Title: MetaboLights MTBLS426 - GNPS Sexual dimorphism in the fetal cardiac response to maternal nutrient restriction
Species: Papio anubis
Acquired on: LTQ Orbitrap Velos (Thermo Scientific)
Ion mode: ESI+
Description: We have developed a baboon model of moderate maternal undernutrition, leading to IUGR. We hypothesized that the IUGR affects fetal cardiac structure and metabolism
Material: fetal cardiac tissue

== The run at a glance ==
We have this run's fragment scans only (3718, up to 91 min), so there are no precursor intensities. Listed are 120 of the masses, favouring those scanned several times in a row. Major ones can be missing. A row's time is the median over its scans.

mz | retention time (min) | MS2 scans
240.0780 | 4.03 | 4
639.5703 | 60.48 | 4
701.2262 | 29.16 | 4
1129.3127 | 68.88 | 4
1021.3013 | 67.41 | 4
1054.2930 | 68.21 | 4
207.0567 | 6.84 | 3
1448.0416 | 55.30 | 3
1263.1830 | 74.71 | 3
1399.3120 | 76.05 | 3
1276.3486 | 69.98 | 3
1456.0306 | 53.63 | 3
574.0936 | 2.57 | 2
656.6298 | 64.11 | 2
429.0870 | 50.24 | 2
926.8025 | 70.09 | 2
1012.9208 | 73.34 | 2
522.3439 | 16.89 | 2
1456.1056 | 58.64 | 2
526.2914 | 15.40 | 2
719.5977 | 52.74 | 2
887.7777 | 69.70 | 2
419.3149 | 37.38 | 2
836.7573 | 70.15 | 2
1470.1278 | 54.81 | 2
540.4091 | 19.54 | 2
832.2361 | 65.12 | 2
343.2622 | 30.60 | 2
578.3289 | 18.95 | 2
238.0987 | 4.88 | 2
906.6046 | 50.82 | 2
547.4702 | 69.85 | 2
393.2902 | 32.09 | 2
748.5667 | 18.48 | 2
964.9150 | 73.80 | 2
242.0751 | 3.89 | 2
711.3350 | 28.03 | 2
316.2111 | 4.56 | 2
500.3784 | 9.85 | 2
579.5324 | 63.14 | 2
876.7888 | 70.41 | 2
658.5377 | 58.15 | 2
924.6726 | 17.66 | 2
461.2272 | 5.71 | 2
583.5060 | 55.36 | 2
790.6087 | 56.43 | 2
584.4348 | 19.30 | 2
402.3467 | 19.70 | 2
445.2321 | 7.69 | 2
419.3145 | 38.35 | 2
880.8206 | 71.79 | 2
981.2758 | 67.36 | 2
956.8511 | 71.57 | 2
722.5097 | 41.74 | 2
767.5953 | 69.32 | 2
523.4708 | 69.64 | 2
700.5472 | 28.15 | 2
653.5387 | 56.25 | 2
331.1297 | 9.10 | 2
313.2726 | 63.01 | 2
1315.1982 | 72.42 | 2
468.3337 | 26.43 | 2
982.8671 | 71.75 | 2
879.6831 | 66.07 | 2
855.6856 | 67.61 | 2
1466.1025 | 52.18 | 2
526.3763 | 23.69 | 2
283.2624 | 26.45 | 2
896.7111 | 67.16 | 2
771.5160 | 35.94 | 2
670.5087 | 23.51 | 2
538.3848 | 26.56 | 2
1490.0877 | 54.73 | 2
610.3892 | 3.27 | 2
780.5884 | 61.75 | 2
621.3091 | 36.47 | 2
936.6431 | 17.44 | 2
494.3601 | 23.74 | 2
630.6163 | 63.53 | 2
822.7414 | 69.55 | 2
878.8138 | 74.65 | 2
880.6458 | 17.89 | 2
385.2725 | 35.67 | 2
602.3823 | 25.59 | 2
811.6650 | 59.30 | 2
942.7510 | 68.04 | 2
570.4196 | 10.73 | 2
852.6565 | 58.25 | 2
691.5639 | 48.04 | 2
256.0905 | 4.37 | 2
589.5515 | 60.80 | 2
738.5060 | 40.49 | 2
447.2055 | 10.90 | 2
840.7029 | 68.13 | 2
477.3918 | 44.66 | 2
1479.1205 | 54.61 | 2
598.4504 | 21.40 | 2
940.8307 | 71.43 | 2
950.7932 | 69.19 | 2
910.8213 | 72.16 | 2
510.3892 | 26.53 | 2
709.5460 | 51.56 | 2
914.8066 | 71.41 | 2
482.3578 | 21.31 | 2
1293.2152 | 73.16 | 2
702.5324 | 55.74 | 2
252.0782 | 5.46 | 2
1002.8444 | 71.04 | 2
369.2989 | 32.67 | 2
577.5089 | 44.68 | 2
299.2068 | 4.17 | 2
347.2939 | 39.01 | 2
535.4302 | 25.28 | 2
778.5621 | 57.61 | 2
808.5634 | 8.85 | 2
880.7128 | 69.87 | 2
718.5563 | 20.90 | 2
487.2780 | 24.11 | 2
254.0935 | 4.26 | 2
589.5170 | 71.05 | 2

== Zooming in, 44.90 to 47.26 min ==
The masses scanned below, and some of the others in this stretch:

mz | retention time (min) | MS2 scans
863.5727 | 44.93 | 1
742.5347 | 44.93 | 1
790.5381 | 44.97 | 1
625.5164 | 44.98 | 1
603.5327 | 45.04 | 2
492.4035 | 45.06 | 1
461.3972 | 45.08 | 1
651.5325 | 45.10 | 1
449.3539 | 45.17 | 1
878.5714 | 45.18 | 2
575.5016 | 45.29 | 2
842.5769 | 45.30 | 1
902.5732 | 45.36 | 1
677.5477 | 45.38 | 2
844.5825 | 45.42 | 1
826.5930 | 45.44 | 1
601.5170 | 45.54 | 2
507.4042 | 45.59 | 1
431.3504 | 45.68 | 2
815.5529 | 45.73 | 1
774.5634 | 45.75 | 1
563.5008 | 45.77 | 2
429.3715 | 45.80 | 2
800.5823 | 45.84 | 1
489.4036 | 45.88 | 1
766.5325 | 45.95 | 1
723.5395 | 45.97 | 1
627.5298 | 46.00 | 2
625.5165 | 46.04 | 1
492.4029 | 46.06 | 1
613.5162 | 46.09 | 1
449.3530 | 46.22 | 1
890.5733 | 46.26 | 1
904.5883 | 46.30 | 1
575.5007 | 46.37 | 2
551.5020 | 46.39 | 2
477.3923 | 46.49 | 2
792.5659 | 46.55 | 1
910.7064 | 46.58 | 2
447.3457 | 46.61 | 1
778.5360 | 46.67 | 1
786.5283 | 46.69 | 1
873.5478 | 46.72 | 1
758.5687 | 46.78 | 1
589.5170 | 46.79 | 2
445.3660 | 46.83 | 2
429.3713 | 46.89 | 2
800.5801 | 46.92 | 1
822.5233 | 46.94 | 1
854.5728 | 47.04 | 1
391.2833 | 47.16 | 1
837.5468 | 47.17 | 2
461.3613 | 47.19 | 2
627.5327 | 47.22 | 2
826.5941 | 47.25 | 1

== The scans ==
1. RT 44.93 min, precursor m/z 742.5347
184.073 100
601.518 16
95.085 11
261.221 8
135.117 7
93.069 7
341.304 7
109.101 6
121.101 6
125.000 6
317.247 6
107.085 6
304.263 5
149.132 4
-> Best ion formula, uncertain: C41H77NO8P+. Estimated probability 0.89. Likely class: Glycerophospholipids. A better scan would help confirm this.
Peaks:
- 93.069 C7H9+
- 95.085 C7H11+
- 107.085 C8H11+
- 109.101 C8H13+
- 121.101 C9H13+
- 125.000 C2H6O4P+
- 135.117 C10H15+
- 149.132 C11H17+
- 184.073 C5H15NO4P+
- 261.221 C18H29O+
- 304.263 C20H34NO+
- 317.247 C21H33O2+
- 341.304 C21H41O3+
- 601.518 C39H69O4+ loss of C2H8NO4P

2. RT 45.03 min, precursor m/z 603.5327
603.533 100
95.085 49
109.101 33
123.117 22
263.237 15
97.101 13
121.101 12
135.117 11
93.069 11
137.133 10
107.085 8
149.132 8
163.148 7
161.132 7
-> Ion C39H71O4+, likely [M+H-H2O]+ of C39H72O5; structure open. Estimated probability 0.92. Likely class: Glycerolipids.
Peaks:
- 93.069 C7H9+
- 95.085 C7H11+
- 97.101 C7H13+
- 107.085 C8H11+
- 109.101 C8H13+
- 121.101 C9H13+
- 123.117 C9H15+
- 135.117 C10H15+
- 137.133 C10H17+
- 149.132 C11H17+
- 161.132 C12H17+
- 163.148 C12H19+
- 263.237 C18H31O+
- 603.533 C39H71O4+ precursor

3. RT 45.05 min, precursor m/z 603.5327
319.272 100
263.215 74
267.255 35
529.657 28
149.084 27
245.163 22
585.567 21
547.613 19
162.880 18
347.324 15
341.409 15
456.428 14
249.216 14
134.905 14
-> The ion is C39H71O4+. A better scan would help confirm this. Much of the strong signal is not assigned to this ion.

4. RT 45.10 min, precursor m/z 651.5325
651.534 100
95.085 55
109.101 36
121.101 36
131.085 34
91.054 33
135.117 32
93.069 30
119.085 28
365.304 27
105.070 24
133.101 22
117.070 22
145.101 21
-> Ion C43H71O4+, likely [M+H-H2O]+ of C43H72O5; structure open. Estimated probability 0.92. Likely class: Glycerolipids.
Peaks:
- 91.054 C7H7+
- 93.069 C7H9+
- 95.085 C7H11+
- 105.070 C8H9+
- 109.101 C8H13+
- 117.070 C9H9+
- 119.085 C9H11+
- 121.101 C9H13+
- 131.085 C10H11+
- 133.101 C10H13+
- 135.117 C10H15+
- 145.101 C11H13+
- 365.304 C23H41O3+
- 651.534 C43H71O4+ precursor

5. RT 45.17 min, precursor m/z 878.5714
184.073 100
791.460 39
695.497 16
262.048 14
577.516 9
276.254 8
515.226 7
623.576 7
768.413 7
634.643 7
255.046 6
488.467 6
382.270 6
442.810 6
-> PC 44:12, C52H80NO8P, [M+H]+; phosphatidylcholine by its class-specific fragments.
Peaks:
- 184.073 C5H15NO4P+
- 262.048 C9H13NO6P+
- 276.254 C15H34NO3+
- 382.270 C18H41NO5P+
- 488.467 C29H62NO4+
- 577.516 C37H69O4+
- 623.576 C43H75O2+
- 791.460 C47H68O8P+ loss of C5H13N

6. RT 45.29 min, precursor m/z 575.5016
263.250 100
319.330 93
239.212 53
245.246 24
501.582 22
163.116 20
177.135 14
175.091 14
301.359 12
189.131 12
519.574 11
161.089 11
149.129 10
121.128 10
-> The ion is C37H67O4+. A better scan would help confirm this. Much of the strong signal is not assigned to this ion.

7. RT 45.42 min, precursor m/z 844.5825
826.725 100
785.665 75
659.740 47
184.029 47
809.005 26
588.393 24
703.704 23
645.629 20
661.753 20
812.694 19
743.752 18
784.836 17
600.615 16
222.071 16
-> Best ion formula, uncertain: C49H83NO8P+. Much of the strong signal is not assigned to this ion.

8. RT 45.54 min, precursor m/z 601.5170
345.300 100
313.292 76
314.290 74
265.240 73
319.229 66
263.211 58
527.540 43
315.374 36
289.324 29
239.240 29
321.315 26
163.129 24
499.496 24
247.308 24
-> The ion is C39H69O4+. A better scan would help confirm this. Much of the strong signal is not assigned to this ion.

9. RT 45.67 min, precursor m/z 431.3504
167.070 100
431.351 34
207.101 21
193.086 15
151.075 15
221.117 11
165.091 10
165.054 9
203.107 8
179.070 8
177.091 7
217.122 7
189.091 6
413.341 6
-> The ion is C28H47O3+. Estimated probability 0.99.
Peaks:
- 151.075 C9H11O2+
- 165.054 C9H9O3+
- 165.091 C10H13O2+
- 167.070 C9H11O3+
- 177.091 C11H13O2+
- 179.070 C10H11O3+
- 189.091 C12H13O2+
- 193.086 C11H13O3+
- 203.107 C13H15O2+
- 207.101 C12H15O3+
- 217.122 C14H17O2+
- 221.117 C13H17O3+
- 413.341 C28H45O2+ loss of H2O
- 431.351 C28H47O3+ precursor

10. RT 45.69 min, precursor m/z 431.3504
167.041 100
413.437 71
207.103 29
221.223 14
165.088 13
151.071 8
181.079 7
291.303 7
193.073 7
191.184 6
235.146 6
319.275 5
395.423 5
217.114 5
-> The ion is C28H47O3+. A better scan would help confirm this. Much of the strong signal is not assigned to this ion.

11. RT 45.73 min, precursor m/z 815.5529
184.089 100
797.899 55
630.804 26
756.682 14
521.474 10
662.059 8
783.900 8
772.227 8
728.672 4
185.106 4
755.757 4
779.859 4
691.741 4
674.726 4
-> Tentatively the lipid PS 37:4 (C43H76NO10P, [M+NH4]+).

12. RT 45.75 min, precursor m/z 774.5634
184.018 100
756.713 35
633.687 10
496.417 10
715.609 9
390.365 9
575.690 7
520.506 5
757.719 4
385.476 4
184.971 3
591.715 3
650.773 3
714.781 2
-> Best ion formula, uncertain: C42H81NO9P+. Much of the strong signal is not assigned to this ion.

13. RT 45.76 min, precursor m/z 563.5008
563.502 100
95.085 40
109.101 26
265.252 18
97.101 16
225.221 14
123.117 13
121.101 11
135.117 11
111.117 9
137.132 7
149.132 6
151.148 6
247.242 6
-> Ion C36H67O4+, likely [M+H-H2O]+ of C36H68O5; structure open. Estimated probability 0.89. Likely class: Glycerolipids.
Peaks:
- 95.085 C7H11+
- 97.101 C7H13+
- 109.101 C8H13+
- 111.117 C8H15+
- 121.101 C9H13+
- 123.117 C9H15+
- 135.117 C10H15+
- 137.132 C10H17+
- 149.132 C11H17+
- 151.148 C11H19+
- 225.221 C15H29O+
- 247.242 C18H31+
- 265.252 C18H33O+
- 563.502 C36H67O4+ precursor

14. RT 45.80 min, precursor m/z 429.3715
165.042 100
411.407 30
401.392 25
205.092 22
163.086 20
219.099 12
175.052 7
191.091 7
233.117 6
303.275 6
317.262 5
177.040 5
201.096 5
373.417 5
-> The ion is C29H49O2+. A better scan would help confirm this. Much of the strong signal is not assigned to this ion.

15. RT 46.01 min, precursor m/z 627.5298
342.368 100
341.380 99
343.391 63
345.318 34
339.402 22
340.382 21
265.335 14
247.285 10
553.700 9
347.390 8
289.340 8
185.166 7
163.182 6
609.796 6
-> The ion is C41H71O4+. A better scan would help confirm this. Much of the strong signal is not assigned to this ion.

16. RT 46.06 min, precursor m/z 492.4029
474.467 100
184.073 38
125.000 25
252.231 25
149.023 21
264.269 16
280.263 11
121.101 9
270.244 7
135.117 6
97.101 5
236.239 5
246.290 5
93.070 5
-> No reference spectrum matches. No confident formula. Small ions: 135.117 C10H15+, 121.101 C9H13+, 97.101 C7H13+.

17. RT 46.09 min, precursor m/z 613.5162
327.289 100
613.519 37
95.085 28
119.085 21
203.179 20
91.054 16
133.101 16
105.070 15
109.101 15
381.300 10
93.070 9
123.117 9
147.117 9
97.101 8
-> Best ion formula, uncertain: C40H69O4+.
Peaks:
- 91.054 C7H7+
- 93.070 C7H9+
- 95.085 C7H11+
- 97.101 C7H13+
- 105.070 C8H9+
- 109.101 C8H13+
- 119.085 C9H11+
- 123.117 C9H15+
- 133.101 C10H13+
- 147.117 C11H15+
- 203.179 C15H23+
- 327.289 C20H39O3+
- 381.300 C23H41O4+
- 613.519 C40H69O4+ precursor

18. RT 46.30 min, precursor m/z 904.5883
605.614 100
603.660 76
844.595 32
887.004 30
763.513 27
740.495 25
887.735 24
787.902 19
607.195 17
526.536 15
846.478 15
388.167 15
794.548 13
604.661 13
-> Tentatively the lipid PI 38:4 (C47H83O13P, [M+NH4]+).

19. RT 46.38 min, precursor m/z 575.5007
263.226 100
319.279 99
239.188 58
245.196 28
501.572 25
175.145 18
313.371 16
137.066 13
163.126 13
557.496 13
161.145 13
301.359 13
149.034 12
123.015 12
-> The ion is C37H67O4+. A better scan would help confirm this. Much of the strong signal is not assigned to this ion.

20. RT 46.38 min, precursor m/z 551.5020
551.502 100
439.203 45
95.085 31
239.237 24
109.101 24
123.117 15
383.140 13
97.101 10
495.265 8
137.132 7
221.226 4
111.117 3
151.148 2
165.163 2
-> The ion is C35H67O4+. Estimated probability 0.92. Likely class: Glycerolipids. A better scan would help confirm this.
Peaks:
- 95.085 C7H11+
- 97.101 C7H13+
- 109.101 C8H13+
- 111.117 C8H15+
- 123.117 C9H15+
- 137.132 C10H17+
- 151.148 C11H19+
- 165.163 C12H21+
- 221.226 C16H29+
- 239.237 C16H31O+
- 551.502 C35H67O4+ precursor

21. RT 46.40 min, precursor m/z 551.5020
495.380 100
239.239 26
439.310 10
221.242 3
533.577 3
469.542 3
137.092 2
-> The ion is C35H67O4+. A better scan would help confirm this. Much of the strong signal is not assigned to this ion.

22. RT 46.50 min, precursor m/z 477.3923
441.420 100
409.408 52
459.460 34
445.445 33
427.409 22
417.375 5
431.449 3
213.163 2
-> The ion is C30H53O4+. A better scan would help confirm this. Much of the strong signal is not assigned to this ion.

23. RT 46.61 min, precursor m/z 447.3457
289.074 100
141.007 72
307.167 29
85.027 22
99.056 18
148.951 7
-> Best ion formula, uncertain: C28H47O4+. A better scan would help confirm this. Much of the strong signal is not assigned to this ion.

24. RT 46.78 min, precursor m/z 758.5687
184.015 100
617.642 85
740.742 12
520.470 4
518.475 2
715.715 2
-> Ion C42H81NO8P+, likely [M+H]+ of C42H80NO8P; structure open. Estimated probability 0.72. Likely class: Glycerophospholipids.
Peaks:
- 184.015 C7H7NO3P+

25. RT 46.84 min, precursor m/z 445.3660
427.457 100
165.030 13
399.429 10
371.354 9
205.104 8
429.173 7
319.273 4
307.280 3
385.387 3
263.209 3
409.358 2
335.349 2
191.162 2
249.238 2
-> The ion is C29H49O3+. A better scan would help confirm this. Much of the strong signal is not assigned to this ion.

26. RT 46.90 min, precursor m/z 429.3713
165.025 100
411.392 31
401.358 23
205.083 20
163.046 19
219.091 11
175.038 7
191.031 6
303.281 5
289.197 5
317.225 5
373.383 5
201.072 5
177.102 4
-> The ion is C29H49O2+. A better scan would help confirm this. Much of the strong signal is not assigned to this ion.

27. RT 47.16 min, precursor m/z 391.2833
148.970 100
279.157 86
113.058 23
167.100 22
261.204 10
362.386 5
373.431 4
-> Best ion formula, uncertain: C24H39O4+. Much of the strong signal is not assigned to this ion.

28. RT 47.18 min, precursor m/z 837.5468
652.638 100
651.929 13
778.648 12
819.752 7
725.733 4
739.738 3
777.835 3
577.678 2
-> Best ion formula, uncertain: C43H82O13P+. This ion alone may not settle the call. Much of the strong signal is not assigned to this ion.

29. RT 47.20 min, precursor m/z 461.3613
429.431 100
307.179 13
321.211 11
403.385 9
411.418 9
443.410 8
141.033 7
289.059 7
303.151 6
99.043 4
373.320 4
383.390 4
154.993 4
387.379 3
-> Best ion formula, uncertain: C29H49O4+. A better scan would help confirm this. Much of the strong signal is not assigned to this ion.

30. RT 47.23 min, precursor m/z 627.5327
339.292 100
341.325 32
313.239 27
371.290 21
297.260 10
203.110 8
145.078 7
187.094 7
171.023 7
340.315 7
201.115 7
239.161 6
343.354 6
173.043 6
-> The ion is C41H71O4+. A better scan would help confirm this.

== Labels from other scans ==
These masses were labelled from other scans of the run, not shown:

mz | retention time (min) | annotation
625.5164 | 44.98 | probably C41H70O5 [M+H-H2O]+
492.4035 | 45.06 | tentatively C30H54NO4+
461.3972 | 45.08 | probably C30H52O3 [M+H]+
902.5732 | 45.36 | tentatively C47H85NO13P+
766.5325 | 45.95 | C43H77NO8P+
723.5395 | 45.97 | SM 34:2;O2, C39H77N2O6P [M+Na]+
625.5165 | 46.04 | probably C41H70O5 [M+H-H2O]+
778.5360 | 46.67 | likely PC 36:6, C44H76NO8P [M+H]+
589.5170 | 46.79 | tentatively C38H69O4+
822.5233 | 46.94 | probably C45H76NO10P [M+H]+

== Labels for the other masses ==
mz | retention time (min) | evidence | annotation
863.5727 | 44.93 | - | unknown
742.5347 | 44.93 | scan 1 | tentatively C41H77NO8P+
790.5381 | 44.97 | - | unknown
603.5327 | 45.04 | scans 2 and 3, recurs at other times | probably C39H72O5 [M+H-H2O]+ (perhaps background, or a peak's tail)
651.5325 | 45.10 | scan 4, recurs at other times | probably C43H72O5 [M+H-H2O]+ (perhaps background, or a peak's tail)
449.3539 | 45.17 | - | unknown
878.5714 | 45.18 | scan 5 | PC 44:12, C52H80NO8P [M+H]+
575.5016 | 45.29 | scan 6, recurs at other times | probably C37H67O4+ (the spectrum may be mixed) (perhaps background, or a peak's tail)
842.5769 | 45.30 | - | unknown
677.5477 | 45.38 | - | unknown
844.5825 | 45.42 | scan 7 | tentatively C49H83NO8P+ (the spectrum may be mixed)
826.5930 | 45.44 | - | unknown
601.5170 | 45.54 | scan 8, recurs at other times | probably C39H69O4+ (the spectrum may be mixed) (perhaps background, or a peak's tail)
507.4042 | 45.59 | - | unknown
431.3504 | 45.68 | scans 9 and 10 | C28H47O3+
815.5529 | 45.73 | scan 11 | tentatively PS 37:4, C43H76NO10P [M+NH4]+
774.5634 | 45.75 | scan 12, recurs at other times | tentatively C42H81NO9P+ (the spectrum may be mixed) (perhaps background, or a peak's tail)
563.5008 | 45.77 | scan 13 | probably C36H68O5 [M+H-H2O]+
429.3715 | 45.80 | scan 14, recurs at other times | probably C29H49O2+ (the spectrum may be mixed) (perhaps background, or a peak's tail)
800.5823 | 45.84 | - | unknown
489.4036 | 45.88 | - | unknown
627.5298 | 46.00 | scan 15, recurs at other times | probably C41H71O4+ (the spectrum may be mixed) (perhaps background, or a peak's tail)
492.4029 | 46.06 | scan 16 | unknown
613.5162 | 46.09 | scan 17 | tentatively C40H69O4+
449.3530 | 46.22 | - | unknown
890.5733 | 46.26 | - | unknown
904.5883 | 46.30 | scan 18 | tentatively PI 38:4, C47H83O13P [M+NH4]+
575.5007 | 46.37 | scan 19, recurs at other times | probably C37H67O4+ (the spectrum may be mixed) (perhaps background, or a peak's tail)
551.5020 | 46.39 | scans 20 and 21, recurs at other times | probably C35H67O4+ (perhaps background, or a peak's tail)
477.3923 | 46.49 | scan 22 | probably C30H53O4+ (the spectrum may be mixed)
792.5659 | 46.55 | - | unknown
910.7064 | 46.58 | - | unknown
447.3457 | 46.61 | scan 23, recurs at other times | tentatively C28H47O4+ (the spectrum may be mixed) (perhaps background, or a peak's tail)
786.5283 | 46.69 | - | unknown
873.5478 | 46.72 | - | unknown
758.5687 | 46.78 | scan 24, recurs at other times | probably C42H80NO8P [M+H]+ (perhaps background, or a peak's tail)
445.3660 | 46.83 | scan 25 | probably C29H49O3+ (the spectrum may be mixed)
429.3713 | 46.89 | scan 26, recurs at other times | probably C29H49O2+ (the spectrum may be mixed) (perhaps background, or a peak's tail)
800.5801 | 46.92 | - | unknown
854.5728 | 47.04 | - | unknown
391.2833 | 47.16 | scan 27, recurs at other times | tentatively C24H39O4+ (the spectrum may be mixed) (perhaps background, or a peak's tail)
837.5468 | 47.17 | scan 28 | tentatively C43H82O13P+ (the spectrum may be mixed)
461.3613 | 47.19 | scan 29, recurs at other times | tentatively C29H49O4+ (the spectrum may be mixed) (perhaps background, or a peak's tail)
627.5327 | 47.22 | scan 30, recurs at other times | probably C41H71O4+ (perhaps background, or a peak's tail)
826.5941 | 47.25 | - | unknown